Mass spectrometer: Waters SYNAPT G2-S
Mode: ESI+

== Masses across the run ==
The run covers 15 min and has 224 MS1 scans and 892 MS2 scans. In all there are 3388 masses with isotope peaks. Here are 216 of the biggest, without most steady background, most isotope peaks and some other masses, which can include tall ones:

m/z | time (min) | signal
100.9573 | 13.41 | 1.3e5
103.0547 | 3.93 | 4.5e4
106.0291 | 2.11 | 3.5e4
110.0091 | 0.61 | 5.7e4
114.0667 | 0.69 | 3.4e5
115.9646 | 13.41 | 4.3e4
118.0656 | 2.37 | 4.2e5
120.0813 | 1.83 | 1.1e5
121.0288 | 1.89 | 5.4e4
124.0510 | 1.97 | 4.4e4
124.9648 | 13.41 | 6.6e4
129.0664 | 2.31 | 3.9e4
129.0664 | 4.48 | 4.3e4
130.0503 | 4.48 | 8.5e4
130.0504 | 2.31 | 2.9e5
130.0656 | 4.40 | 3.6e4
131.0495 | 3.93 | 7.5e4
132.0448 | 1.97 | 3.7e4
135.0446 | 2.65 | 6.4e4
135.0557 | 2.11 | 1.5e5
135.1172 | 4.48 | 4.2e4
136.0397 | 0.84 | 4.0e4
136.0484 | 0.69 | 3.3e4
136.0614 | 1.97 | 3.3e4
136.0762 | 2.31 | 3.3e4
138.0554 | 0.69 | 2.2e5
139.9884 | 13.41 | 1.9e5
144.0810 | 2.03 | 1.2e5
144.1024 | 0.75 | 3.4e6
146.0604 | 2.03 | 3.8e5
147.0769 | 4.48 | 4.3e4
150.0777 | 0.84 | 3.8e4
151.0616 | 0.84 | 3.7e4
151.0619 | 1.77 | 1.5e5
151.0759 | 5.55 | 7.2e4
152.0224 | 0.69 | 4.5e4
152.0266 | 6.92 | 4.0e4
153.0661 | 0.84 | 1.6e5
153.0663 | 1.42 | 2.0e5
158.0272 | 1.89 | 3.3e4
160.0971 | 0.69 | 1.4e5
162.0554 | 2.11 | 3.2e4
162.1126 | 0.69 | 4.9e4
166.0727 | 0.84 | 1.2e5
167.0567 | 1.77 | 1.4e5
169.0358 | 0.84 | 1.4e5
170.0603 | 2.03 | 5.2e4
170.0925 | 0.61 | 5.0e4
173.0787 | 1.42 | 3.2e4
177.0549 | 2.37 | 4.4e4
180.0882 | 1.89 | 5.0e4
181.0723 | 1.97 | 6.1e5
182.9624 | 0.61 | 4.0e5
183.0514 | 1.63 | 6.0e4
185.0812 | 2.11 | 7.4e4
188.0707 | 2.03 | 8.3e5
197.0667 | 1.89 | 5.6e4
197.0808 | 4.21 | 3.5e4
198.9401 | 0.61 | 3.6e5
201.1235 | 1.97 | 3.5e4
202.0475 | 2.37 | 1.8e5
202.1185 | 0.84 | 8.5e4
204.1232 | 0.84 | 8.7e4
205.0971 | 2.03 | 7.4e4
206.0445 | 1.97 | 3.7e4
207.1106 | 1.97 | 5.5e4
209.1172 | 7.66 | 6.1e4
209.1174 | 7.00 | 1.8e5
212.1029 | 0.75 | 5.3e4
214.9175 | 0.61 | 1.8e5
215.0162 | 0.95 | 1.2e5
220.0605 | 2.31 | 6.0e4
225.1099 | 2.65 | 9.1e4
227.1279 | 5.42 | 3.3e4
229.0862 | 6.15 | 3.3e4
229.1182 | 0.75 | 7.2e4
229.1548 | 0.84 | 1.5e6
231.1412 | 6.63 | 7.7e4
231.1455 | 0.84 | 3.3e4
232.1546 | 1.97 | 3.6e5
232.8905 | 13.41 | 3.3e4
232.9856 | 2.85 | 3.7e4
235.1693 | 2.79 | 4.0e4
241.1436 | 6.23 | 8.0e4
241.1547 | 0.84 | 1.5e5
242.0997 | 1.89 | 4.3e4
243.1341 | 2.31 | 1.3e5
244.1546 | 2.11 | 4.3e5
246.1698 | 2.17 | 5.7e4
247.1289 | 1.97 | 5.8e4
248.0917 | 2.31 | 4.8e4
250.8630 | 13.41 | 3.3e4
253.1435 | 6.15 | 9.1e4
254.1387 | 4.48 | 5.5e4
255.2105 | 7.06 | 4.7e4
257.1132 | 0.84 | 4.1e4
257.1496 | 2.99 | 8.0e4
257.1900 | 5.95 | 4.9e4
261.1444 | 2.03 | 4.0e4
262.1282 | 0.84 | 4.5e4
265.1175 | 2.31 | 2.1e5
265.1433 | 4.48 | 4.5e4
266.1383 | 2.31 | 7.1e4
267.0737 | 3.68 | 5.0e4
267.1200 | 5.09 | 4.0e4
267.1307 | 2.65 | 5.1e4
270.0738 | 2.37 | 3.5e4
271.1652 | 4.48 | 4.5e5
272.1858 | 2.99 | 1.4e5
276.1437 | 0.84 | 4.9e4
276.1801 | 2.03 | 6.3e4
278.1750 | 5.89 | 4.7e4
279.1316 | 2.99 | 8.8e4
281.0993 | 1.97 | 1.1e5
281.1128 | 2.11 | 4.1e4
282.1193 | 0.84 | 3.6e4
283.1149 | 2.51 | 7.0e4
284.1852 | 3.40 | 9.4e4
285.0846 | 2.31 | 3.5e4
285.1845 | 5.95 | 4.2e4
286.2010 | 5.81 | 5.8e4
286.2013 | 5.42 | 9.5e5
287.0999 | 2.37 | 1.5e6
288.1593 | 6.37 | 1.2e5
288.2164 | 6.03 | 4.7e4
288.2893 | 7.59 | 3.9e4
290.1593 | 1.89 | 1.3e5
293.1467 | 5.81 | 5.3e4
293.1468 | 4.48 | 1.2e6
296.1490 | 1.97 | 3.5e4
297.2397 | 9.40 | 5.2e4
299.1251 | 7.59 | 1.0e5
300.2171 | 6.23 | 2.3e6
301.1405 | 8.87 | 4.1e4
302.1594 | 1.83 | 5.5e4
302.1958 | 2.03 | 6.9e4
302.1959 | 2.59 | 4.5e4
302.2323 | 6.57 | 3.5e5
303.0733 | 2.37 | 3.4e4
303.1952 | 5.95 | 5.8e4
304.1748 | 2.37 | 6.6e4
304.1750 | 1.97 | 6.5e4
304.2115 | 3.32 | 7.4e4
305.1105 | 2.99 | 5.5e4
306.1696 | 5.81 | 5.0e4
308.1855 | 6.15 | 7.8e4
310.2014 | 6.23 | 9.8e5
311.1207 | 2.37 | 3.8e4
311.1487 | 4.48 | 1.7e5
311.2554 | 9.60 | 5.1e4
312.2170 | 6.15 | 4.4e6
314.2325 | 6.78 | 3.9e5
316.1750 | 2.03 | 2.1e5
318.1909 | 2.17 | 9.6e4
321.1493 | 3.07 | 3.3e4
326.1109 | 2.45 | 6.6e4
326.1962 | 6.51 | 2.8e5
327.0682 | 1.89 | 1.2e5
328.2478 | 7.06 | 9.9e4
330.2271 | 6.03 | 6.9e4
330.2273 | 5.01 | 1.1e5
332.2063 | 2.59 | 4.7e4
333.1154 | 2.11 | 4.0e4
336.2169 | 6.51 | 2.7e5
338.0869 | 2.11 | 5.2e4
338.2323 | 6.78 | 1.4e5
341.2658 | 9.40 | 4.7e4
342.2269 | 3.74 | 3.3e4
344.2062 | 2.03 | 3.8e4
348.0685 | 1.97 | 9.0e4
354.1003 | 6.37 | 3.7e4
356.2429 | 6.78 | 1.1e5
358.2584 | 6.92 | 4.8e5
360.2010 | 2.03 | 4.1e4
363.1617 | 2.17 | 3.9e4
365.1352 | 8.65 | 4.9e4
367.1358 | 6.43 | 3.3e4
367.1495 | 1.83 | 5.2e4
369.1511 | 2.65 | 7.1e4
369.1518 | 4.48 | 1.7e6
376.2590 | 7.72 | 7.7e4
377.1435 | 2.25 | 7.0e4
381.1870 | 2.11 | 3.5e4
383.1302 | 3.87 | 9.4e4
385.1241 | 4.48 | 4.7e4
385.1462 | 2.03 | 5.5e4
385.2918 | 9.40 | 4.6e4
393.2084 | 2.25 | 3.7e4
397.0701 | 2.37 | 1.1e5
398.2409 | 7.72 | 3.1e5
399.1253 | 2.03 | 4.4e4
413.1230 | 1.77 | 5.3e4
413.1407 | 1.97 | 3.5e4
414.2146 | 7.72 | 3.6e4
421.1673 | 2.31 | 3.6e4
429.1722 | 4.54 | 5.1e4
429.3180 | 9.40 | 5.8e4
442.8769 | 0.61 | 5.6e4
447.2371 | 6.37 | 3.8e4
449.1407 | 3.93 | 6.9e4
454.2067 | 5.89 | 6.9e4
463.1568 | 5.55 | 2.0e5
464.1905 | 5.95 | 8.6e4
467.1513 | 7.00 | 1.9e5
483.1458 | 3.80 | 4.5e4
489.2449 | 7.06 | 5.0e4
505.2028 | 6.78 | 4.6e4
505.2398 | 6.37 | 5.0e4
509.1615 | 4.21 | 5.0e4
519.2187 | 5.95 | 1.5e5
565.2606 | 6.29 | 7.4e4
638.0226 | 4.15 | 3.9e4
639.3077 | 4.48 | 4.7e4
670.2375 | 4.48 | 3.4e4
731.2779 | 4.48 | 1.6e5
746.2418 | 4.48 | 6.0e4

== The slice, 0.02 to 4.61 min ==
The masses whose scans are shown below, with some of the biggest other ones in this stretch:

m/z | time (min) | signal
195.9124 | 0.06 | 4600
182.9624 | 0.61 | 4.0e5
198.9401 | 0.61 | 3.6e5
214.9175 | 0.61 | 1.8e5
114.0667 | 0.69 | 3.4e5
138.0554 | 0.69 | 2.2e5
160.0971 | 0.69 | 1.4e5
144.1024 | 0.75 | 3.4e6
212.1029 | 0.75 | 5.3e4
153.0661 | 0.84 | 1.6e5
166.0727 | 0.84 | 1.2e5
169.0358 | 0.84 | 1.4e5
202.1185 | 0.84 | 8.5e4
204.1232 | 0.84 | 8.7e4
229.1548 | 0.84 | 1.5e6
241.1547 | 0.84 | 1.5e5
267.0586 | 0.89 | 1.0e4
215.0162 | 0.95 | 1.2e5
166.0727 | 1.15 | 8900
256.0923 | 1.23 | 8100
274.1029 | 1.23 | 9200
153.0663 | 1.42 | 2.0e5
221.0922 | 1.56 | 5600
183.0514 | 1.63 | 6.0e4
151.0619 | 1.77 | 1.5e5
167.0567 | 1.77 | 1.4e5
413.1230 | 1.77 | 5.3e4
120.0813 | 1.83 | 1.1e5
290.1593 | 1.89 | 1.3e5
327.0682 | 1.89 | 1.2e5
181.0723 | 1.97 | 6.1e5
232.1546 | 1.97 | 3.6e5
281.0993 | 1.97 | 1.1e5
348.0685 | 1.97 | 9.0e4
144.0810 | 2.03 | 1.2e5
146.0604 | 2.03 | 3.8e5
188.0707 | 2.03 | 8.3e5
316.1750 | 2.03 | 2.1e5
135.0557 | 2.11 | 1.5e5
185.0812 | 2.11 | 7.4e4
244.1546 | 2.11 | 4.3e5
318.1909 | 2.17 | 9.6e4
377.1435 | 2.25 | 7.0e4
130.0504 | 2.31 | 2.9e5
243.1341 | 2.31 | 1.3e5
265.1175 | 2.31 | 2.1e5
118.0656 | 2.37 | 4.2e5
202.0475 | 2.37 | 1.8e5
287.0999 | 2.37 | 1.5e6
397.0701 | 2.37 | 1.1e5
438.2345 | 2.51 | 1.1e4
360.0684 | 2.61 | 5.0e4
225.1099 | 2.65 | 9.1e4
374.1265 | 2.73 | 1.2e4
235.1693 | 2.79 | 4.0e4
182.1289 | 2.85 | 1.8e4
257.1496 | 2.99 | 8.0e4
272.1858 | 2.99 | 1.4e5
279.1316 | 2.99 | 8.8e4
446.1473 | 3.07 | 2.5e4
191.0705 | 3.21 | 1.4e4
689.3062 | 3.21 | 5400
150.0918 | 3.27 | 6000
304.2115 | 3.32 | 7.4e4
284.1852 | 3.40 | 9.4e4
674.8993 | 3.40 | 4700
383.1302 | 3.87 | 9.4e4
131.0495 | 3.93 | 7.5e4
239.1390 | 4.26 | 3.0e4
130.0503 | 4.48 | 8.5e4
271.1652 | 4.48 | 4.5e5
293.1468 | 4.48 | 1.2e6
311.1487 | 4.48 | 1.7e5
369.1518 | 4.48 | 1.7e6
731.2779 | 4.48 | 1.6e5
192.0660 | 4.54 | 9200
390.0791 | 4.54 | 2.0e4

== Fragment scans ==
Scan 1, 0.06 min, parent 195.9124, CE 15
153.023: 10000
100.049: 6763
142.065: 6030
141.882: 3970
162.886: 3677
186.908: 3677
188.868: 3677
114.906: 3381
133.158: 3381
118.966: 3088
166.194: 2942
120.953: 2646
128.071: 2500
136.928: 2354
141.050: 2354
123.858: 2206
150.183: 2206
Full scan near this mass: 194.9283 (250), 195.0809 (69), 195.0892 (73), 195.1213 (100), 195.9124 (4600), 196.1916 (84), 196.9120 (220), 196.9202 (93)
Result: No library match. No formula scored well. Neutral losses: 3 H2O to 141.882.

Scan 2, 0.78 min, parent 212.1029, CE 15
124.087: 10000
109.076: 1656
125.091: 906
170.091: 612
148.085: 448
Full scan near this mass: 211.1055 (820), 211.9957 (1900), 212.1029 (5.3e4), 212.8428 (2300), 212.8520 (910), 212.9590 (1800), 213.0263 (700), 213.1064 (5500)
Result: Likely formula C9H13N3O3 ([M+H]+, ion C9H14N3O3+). Class: Carboxylic acids and derivatives.
Peaks: m/z 170.091 C7H12N3O2+ loss of C2H2O | m/z 124.087 C6H10N3+ loss of C3H4O3 | m/z 109.076 C6H9N2+
Ranked candidates for C9H13N3O3 [M+H]+: N-Acetyl-1-methyl-histidine, CC(=O)NC(Cc1cn(C)cn1)C(=O)O: 31% | something else: 69%

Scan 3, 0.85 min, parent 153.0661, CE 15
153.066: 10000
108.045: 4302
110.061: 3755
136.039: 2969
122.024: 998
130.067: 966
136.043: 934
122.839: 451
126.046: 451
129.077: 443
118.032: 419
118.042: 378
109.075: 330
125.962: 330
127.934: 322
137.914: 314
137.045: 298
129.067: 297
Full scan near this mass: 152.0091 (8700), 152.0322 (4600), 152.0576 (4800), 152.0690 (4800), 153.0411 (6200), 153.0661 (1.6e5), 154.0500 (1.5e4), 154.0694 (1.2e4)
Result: Composition C7H9N2O2+; not identified further.
Peaks: m/z 153.066 C7H9N2O2+ precursor | m/z 136.039 C7H6NO2+ loss of NH3 | m/z 122.024 C6H4NO2+ loss of CH5N | m/z 110.061 C6H8NO+ loss of HNCO | m/z 109.075 C6H9N2+ loss of CO2 | m/z 108.045 C6H6NO+ loss of CH3NO
Ranked candidates for C7H8N2O2 [M+H]+: N1-Methyl-2-pyridone-5-carboxamide, Cn1cc(C(N)=O)ccc1=O: 9% | 4-methyl-6-oxo-1H-pyridine-3-carboxamide, Cc1cc(=O)[nH]cc1C(N)=O: 4% | something else: 87%

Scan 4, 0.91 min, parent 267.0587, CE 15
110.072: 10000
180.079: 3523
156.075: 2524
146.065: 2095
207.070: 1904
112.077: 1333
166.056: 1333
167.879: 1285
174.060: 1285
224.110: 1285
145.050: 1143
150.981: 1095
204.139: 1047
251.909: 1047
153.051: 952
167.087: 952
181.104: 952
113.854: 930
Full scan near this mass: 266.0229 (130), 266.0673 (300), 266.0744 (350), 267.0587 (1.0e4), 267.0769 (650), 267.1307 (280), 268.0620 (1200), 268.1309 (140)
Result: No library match. No formula scored well. Fragments with one fitting formula: 112.077 C6H10NO+.

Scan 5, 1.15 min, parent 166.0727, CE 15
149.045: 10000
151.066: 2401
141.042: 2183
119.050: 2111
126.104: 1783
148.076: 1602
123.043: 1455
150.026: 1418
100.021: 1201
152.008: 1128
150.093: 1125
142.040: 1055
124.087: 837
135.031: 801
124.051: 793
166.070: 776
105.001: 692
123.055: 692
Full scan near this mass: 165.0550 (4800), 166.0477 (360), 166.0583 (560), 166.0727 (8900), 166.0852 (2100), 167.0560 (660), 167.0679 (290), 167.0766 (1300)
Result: Composition C6H8N5O+; not identified further. A better scan would help confirm this. Much of the strong signal is not assigned to this ion.

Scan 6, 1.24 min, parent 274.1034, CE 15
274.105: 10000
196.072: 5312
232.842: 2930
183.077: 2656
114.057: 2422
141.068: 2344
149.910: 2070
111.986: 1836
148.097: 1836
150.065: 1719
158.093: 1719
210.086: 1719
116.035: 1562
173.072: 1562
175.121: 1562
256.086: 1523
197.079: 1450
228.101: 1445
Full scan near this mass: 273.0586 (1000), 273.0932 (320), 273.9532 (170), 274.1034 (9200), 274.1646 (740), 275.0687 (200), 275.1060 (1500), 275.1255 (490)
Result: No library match. No formula scored well. Fragments with one fitting formula: 148.097 C6H14NO3+, 116.035 C4H6NO3+.

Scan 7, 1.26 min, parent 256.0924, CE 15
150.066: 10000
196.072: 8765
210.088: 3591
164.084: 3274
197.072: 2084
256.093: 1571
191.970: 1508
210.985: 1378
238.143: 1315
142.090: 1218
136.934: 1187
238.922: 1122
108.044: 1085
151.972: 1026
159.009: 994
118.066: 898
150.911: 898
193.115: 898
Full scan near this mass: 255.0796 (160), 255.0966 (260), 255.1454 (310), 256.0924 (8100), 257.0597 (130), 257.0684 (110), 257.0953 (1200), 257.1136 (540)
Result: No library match. Tentative formulas, best first: C10H14N3O5+ 0.33. Neutral losses: CH2O2 to 210.088, C2H4O2 to 196.072. Fragments with one fitting formula: 118.066 C8H8N+.

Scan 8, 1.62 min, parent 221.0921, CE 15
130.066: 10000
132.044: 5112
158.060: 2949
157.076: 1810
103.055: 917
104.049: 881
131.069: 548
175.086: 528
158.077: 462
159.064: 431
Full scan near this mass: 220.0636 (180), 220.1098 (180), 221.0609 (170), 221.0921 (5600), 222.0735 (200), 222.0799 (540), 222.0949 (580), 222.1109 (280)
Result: Likely formula C11H12N2O3 ([M+H]+, ion C11H13N2O3+). Class: Indoles and derivatives.
Peaks: m/z 175.086 C10H11N2O+ loss of CH2O2 | m/z 158.060 C10H8NO+ loss of CH5NO2 | m/z 157.076 C10H9N2+ loss of CH2O2 + H2O | m/z 132.044 C8H6NO+ loss of C3H7NO2 | m/z 130.066 C9H8N+ loss of C2H5NO3 | m/z 104.049 C7H6N+ | m/z 103.055 C8H7+
Ranked candidates for C11H12N2O3 [M+H]+: Oxindolylalanine, NC(CC1C(=O)Nc2ccccc21)C(=O)O: 39% | 2-amino-3-(3-hydroxyindol-3-yl)propanoic acid, NC(CC1(O)C=Nc2ccccc21)C(=O)O: 5% | 2-(3-amino-2-oxo-3,4-dihydro-1H-quinolin-4-yl)acetic acid, NC1C(=O)Nc2ccccc2C1CC(=O)O: 4% | NC1CC2(O)C(O)c3ccccc3N2C1=O (in silico): 3% | something else: 49%

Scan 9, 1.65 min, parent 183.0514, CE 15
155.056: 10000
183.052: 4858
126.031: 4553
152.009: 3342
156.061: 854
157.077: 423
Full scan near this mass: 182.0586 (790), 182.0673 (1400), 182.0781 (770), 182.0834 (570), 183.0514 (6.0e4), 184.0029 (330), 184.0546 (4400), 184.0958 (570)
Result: Likely formula C6H6N4O3 ([M+H]+, ion C6H7N4O3+). Class: Imidazopyrimidines.
Peaks: m/z 183.052 C6H7N4O3+ precursor | m/z 155.056 C5H7N4O2+ loss of CO | m/z 126.031 C4H4N3O2+ loss of C2H3NO
Ranked candidates for C6H6N4O3 [M+H]+: 1-methyluric acid, Cn1c(=O)[nH]c2[nH]c(=O)[nH]c2c1=O: 36% | 3-methyl-4,9-dihydropurine-2,6,8-trione, CN1C(=O)NC(=O)C2=NC(=O)NC21: 28% | CN1C(=O)NC(=N)C(=NC=O)C1=O: 17% | 2-methoxy-7,9-dihydro-1H-purine-6,8-dione, COc1nc2[nH]c(=O)[nH]c2c(=O)[nH]1: 8% | something else: 11%

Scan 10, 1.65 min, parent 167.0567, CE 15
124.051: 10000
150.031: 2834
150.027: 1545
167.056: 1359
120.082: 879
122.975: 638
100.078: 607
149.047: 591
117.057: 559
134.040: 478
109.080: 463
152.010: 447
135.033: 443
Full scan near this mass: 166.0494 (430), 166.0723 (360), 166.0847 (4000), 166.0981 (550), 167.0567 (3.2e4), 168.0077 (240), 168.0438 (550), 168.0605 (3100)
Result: Likely formula C6H6N4O2 ([M+H]+, ion C6H7N4O2+). Class: Imidazopyrimidines.
Peaks: m/z 167.056 C6H7N4O2+ precursor | m/z 150.031 C6H4N3O2+ loss of NH3 | m/z 149.047 C6H5N4O+ loss of H2O | m/z 124.051 C5H6N3O+ loss of HNCO
Ranked candidates for C6H6N4O2 [M+H]+: 7-methylxanthine, Cn1cnc2nc(O)nc(O)c21: 46% | 3-Methylxanthine, Cn1c(=O)[nH]c(=O)c2[nH]cnc21: 7% | 9-Methylxanthine, Cn1cnc2c(=O)[nH]c(=O)[nH]c21: 4% | something else: 43%

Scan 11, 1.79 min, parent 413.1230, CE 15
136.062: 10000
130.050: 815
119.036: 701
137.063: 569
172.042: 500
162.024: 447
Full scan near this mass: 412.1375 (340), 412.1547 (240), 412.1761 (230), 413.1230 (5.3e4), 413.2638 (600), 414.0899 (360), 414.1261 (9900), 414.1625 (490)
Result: Likely formula C15H20N6O6S ([M+H]+, ion C15H21N6O6S+). Class: 5'-deoxyribonucleosides.
Peaks: m/z 172.042 C7H10NO2S+ | m/z 162.024 C5H8NO3S+ | m/z 130.050 C5H8NO3+ | m/z 119.036 C5H3N4+
Ranked candidates for C15H20N6O6S [M+H]+: CC(=O)NC(CSCC1OC(n2cnc3c(N)ncnc32)C(O)C1O)C(=O)O (in silico): 22% | something else: 78%

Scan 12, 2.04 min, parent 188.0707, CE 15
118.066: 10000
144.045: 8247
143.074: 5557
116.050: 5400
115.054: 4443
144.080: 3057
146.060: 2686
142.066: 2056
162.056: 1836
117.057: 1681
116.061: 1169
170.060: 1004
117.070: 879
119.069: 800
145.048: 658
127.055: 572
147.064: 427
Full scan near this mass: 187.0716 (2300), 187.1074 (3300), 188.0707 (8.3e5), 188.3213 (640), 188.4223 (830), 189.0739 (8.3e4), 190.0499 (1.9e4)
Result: Composition C11H10NO2+; not identified further.
Peaks: m/z 170.060 C11H8NO+ loss of H2O | m/z 162.056 C9H8NO2+ loss of C2H2 | m/z 146.060 C9H8NO+ loss of C2H2O | m/z 144.080 C10H10N+ loss of CO2 | m/z 144.045 C9H6NO+ loss of C2H4O | m/z 142.066 C10H8N+ loss of CH2O2 | m/z 127.055 C10H7+ loss of CH3NO2 | m/z 118.066 C8H8N+ loss of C3H2O2 | m/z 117.070 C9H9+ loss of C2HNO2 | m/z 116.050 C8H6N+ loss of C3H4O2 | m/z 115.054 C9H7+ loss of C2H3NO2

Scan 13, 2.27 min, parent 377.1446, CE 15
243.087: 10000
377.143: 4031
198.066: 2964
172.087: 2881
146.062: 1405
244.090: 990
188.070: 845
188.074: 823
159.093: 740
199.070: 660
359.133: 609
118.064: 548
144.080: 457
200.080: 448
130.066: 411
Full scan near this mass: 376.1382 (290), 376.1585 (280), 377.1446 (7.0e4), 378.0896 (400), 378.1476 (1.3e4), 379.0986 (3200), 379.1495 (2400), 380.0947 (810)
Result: [M+H]+ of C17H20N4O6; best candidate, uncertain: Riboflavin, Cc1cc2nc3c(=O)[nH]c(=O)nc-3n(CC(O)C(O)C(O)CO)c2cc1C. Class: Pteridines and derivatives. A better scan would help confirm this.
Peaks: m/z 377.143 C17H21N4O6+ precursor | m/z 359.133 C17H19N4O5+ loss of H2O | m/z 198.066 C11H8N3O+ | m/z 188.070 C11H10NO2+ | m/z 172.087 C10H10N3+ | m/z 159.093 C10H11N2+ | m/z 144.080 C10H10N+ | m/z 130.066 C9H8N+ | m/z 118.064 C8H8N+
Ranked candidates for C17H20N4O6 [M+H]+: Riboflavin, Cc1cc2nc3c(=O)[nH]c(=O)nc-3n(CC(O)C(O)C(O)CO)c2cc1C: 59% | Cc1cc2nc(-c3nnco3)c(=O)n(CC(O)C(O)C(O)CO)c2cc1C: 8% | Cc1cc2nc3[nH]c(=O)n(CC(O)C(O)C(O)CO)c(=O)c3nc2cc1C: 6% | Cc1cc2nc3c(=O)[nH]c(=O)[nH]c3nc2cc1CCC(O)C(O)C(O)CO: 4% | Cc1cccc2c1nc1c(=O)n(C)c(=O)nc-1n2CC(O)C(O)C(O)CO: 3% | something else: 20%

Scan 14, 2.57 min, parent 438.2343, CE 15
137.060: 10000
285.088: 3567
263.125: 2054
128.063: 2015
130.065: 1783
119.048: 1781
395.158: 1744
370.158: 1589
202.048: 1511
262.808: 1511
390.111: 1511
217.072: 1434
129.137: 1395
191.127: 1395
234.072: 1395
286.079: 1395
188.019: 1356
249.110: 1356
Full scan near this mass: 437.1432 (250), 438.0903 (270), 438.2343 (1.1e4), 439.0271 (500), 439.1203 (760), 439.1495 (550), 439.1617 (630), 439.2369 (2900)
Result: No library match. No formula scored well. Fragments with one fitting formula: 130.065 C9H8N+, 129.137 C7H17N2+. Commonly read as 130.065 (indole methylene), though other structures fit.

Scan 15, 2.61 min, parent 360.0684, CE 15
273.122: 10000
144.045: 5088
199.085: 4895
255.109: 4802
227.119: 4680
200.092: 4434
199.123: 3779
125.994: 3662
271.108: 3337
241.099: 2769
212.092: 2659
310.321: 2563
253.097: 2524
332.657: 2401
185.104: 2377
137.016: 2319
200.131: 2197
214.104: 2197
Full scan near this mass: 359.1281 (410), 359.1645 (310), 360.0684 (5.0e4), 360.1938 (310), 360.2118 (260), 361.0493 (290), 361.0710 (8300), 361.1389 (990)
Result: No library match. No formula scored well.

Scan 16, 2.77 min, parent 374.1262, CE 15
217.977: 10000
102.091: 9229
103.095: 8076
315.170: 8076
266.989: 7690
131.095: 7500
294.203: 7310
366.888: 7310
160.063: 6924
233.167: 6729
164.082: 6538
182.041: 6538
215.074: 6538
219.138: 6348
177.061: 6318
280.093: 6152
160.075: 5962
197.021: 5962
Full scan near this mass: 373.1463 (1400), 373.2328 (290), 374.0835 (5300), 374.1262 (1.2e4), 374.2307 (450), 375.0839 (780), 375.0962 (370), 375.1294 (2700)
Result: Likely formula C16H23NO7S ([M+H]+, ion C16H24NO7S+). A better scan would help confirm this.
Peaks: m/z 219.138 C14H19O2+ | m/z 217.977 C6H4NO6S+ | m/z 215.074 C10H15O3S+ | m/z 160.075 C10H10NO+ | m/z 102.091 C5H12NO+
Ranked candidates for C16H23NO7S [M+H]+: O=C(CCCCc1ccc(O)c(OS(=O)(=O)O)c1)N1CCC(O)CC1: 25% | something else: 75%

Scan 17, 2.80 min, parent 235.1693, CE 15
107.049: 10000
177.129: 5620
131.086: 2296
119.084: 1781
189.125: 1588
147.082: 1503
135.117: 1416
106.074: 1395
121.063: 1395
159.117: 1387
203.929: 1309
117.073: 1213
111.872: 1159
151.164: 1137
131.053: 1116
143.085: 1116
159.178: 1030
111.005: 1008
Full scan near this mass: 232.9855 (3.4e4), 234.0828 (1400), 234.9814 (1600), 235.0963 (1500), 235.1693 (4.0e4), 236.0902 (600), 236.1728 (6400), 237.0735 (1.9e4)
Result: Composition C15H23O2+; not identified further.
Peaks: m/z 177.129 C12H17O+ loss of C3H6O | m/z 159.117 C12H15+ loss of C3H8O2 | m/z 147.082 C10H11O+ loss of C5H12O | m/z 135.117 C10H15+ | m/z 131.086 C10H11+ | m/z 119.084 C9H11+ | m/z 107.049 C7H7O+
Ranked candidates for C15H22O2 [M+H]+: Curcumenone, CC(=O)CCC1C2CC(=C(C)C)C(=O)CC12C: 10% | Rulepidol, CC1CC(O)CC2=CC(=O)C3C(C3(C)C)C21C: 7% | something else: 83%

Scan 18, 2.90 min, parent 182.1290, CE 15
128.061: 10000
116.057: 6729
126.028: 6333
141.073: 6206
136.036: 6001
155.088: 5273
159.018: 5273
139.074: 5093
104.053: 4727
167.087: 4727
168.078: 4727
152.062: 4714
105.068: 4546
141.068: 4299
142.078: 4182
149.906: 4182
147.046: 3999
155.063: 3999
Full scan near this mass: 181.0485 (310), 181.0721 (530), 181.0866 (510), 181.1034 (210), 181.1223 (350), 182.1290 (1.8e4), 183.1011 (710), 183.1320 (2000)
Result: Composition C9H16N3O+; not identified further. A better scan would help confirm this. Much of the strong signal is not assigned to this ion.

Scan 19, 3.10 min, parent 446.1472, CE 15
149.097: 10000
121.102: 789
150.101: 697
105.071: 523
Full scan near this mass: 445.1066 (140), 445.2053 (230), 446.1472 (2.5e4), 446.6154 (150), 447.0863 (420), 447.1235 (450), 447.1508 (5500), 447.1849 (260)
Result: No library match. No formula scored well. Fragments with one fitting formula: 121.102 C9H13+, 105.071 C8H9+.

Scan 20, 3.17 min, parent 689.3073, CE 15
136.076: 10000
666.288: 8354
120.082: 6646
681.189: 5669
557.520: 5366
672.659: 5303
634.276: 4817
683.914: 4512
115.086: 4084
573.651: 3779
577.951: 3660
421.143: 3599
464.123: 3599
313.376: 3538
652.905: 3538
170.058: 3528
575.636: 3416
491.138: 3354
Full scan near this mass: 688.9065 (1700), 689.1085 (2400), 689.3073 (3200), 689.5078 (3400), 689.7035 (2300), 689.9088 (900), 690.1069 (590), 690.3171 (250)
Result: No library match. No formula scored well. Fragments with one fitting formula: 120.082 C8H10N+, 115.086 C5H11N2O+. Commonly read as 120.082 (phenylalanine immonium), though other structures fit. The spectrum may be mixed.

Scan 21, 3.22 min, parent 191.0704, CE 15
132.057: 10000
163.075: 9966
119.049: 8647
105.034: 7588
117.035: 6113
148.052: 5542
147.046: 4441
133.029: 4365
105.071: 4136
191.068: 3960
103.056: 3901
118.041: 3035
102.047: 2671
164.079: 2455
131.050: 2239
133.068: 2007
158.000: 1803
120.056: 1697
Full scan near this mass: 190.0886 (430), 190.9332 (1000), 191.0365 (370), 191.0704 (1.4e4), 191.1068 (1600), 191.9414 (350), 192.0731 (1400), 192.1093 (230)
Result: Composition C11H11O3+; not identified further.
Peaks: m/z 163.075 C10H11O2+ loss of CO | m/z 147.046 C9H7O2+ loss of C2H4O | m/z 133.029 C8H5O2+ loss of C3H6O | m/z 131.050 C9H7O+ loss of C2H4O2 | m/z 119.049 C8H7O+ loss of C3H4O2 | m/z 117.035 C8H5O+ loss of C3H6O2 | m/z 105.071 C8H9+ loss of C3H2O3 | m/z 105.034 C7H5O+ loss of C4H6O2 | m/z 103.056 C8H7+ loss of C3H4O3

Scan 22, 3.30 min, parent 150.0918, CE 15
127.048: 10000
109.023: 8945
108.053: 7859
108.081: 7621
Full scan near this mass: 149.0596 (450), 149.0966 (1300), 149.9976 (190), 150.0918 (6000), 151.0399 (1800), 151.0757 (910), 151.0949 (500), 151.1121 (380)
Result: Best ion formula, uncertain: C9H12NO+. A better scan would help confirm this. Much of the strong signal is not assigned to this ion.

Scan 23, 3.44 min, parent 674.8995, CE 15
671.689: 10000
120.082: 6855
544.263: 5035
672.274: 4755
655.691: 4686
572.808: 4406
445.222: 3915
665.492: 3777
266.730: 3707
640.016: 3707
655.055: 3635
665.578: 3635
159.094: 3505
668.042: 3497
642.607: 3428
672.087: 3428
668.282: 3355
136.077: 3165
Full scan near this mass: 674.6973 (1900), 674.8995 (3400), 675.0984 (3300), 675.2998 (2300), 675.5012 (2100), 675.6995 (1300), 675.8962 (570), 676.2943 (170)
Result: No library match. No formula scored well. Fragments with one fitting formula: 120.082 C8H10N+. Commonly read as 120.082 (phenylalanine immonium), though other structures fit. The spectrum may be mixed.

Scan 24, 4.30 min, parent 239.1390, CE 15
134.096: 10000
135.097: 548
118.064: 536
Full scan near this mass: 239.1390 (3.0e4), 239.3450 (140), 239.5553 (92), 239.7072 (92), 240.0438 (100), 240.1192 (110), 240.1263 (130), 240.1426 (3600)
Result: Likely formula C12H18N2O3 ([M+H]+, ion C12H19N2O3+). Class: Carboxylic acids and derivatives.
Peaks: m/z 134.096 C9H12N+ | m/z 118.064 C8H8N+
Ranked candidates for C12H18N2O3 [M+H]+: CC(=O)NC(CCCCn1cccc1)C(=O)O (in silico): 21% | something else: 79%

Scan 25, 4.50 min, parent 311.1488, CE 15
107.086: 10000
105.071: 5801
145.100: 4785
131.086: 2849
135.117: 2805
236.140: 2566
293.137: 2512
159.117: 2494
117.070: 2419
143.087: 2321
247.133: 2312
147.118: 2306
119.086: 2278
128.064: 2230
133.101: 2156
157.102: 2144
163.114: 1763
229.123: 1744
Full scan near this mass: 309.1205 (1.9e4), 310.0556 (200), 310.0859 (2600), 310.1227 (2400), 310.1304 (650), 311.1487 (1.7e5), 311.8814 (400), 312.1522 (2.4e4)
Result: Likely formula C16H22O6 ([M+H]+, ion C16H23O6+).
Peaks: m/z 293.137 C16H21O5+ loss of H2O | m/z 247.133 C15H19O3+ loss of CH2O2 + H2O | m/z 229.123 C15H17O2+ | m/z 159.117 C12H15+ | m/z 157.102 C12H13+ | m/z 147.118 C11H15+ | m/z 145.100 C11H13+ | m/z 143.087 C11H11+ | m/z 135.117 C10H15+ | m/z 133.101 C10H13+ | m/z 131.086 C10H11+ | m/z 119.086 C9H11+ | m/z 117.070 C9H9+ | m/z 107.086 C8H11+ | m/z 105.071 C8H9+

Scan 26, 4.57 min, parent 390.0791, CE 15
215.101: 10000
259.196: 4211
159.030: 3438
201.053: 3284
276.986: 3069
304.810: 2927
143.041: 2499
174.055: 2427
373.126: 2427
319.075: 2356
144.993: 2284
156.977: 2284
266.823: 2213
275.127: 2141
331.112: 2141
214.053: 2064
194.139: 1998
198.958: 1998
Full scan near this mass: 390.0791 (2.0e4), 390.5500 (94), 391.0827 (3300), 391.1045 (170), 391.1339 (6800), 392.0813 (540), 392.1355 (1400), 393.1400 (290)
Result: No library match. No formula scored well.

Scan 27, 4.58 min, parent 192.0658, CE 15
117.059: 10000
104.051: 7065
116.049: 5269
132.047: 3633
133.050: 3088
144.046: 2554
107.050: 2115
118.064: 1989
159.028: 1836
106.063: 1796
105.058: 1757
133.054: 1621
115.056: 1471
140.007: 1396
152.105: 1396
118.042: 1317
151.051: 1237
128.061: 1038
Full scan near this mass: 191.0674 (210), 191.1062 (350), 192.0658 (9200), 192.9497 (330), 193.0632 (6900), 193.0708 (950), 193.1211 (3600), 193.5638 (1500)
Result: Composition C10H10NO3+; not identified further. A better scan would help confirm this.

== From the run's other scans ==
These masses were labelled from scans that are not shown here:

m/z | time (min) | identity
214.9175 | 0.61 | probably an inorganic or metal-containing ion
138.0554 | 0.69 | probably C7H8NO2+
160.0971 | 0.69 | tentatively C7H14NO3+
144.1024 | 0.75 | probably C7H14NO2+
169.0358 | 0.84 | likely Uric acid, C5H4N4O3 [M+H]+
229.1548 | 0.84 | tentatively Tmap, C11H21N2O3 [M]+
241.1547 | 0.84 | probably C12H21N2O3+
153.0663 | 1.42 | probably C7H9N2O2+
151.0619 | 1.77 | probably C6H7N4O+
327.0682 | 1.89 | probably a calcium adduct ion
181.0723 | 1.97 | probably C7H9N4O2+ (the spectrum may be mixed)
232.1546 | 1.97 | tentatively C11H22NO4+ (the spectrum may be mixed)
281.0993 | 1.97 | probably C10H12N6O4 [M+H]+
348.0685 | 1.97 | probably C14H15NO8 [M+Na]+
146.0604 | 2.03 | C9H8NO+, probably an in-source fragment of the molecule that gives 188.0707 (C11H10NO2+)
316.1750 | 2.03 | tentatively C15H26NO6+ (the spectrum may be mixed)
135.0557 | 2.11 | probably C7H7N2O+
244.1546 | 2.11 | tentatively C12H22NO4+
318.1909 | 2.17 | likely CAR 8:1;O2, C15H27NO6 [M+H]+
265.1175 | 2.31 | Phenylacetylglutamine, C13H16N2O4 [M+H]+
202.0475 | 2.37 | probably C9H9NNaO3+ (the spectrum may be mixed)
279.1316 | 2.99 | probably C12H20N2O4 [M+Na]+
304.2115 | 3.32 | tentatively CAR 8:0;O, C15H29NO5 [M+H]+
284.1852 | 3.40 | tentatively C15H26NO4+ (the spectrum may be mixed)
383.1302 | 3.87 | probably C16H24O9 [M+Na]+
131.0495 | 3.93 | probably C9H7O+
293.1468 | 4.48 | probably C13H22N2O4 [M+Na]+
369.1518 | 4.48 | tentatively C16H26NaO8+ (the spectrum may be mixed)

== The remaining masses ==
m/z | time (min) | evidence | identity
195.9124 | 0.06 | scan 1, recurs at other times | unlabelled (perhaps background, or a peak's tail)
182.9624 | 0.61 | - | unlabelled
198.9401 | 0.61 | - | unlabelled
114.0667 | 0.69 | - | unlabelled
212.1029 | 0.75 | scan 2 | probably C9H13N3O3 [M+H]+
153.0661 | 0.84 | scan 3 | C7H9N2O2+
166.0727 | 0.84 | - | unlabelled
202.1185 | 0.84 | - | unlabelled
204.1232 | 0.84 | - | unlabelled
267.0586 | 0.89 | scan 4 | unlabelled
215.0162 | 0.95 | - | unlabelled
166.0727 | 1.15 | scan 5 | probably C6H8N5O+ (the spectrum may be mixed)
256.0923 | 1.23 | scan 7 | unlabelled
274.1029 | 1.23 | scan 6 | unlabelled
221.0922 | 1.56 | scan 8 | probably C11H12N2O3 [M+H]+
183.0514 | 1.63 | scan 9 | probably C6H6N4O3 [M+H]+
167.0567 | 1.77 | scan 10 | probably C6H6N4O2 [M+H]+
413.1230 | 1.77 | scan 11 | probably C15H20N6O6S [M+H]+
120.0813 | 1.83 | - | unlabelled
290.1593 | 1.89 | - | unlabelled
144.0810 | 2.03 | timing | probably an in-source fragment of the molecule that gives 188.0707 (C11H10NO2+)
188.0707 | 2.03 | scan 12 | C11H10NO2+
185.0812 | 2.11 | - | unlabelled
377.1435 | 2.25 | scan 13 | tentatively Riboflavin, C17H20N4O6 [M+H]+
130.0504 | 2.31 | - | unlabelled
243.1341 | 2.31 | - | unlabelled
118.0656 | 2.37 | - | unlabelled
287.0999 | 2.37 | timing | probably [M+Na]+ of the molecule that gives 265.1175 (Phenylacetylglutamine)
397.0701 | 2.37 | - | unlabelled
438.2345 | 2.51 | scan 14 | unlabelled
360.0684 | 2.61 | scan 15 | unlabelled
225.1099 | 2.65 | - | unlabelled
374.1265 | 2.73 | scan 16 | probably C16H23NO7S [M+H]+
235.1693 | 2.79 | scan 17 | C15H23O2+
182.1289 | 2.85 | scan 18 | probably C9H16N3O+ (the spectrum may be mixed)
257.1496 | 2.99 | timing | probably [M+H]+ of the molecule that gives 279.1316 (C12H20N2O4)
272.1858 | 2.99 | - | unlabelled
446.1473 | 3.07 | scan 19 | unlabelled
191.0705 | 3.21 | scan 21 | C11H11O3+
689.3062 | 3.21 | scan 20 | unlabelled
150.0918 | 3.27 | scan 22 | tentatively C9H12NO+ (the spectrum may be mixed)
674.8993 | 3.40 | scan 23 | unlabelled
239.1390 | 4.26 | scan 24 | probably C12H18N2O3 [M+H]+
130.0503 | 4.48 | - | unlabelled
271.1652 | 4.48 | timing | probably [M+H]+ of the molecule that gives 293.1468 (C13H22N2O4)
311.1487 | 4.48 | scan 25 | probably C16H22O6 [M+H]+
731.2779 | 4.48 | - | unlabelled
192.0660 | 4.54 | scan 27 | probably C10H10NO3+
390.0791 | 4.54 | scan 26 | unlabelled

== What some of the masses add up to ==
- At 2.31 min, 2 masses probably come from one molecule, Phenylacetylglutamine (C13H16N2O4): 265.1175 [M+H]+ and 287.0999 [M+Na]+.
- At 2.99 min, 2 masses probably come from one molecule, C12H20N2O4: 279.1316 [M+Na]+ and 257.1496 [M+H]+.
- At 4.48 min, 2 masses probably come from one molecule, C13H22N2O4: 293.1468 [M+Na]+ and 271.1652 [M+H]+.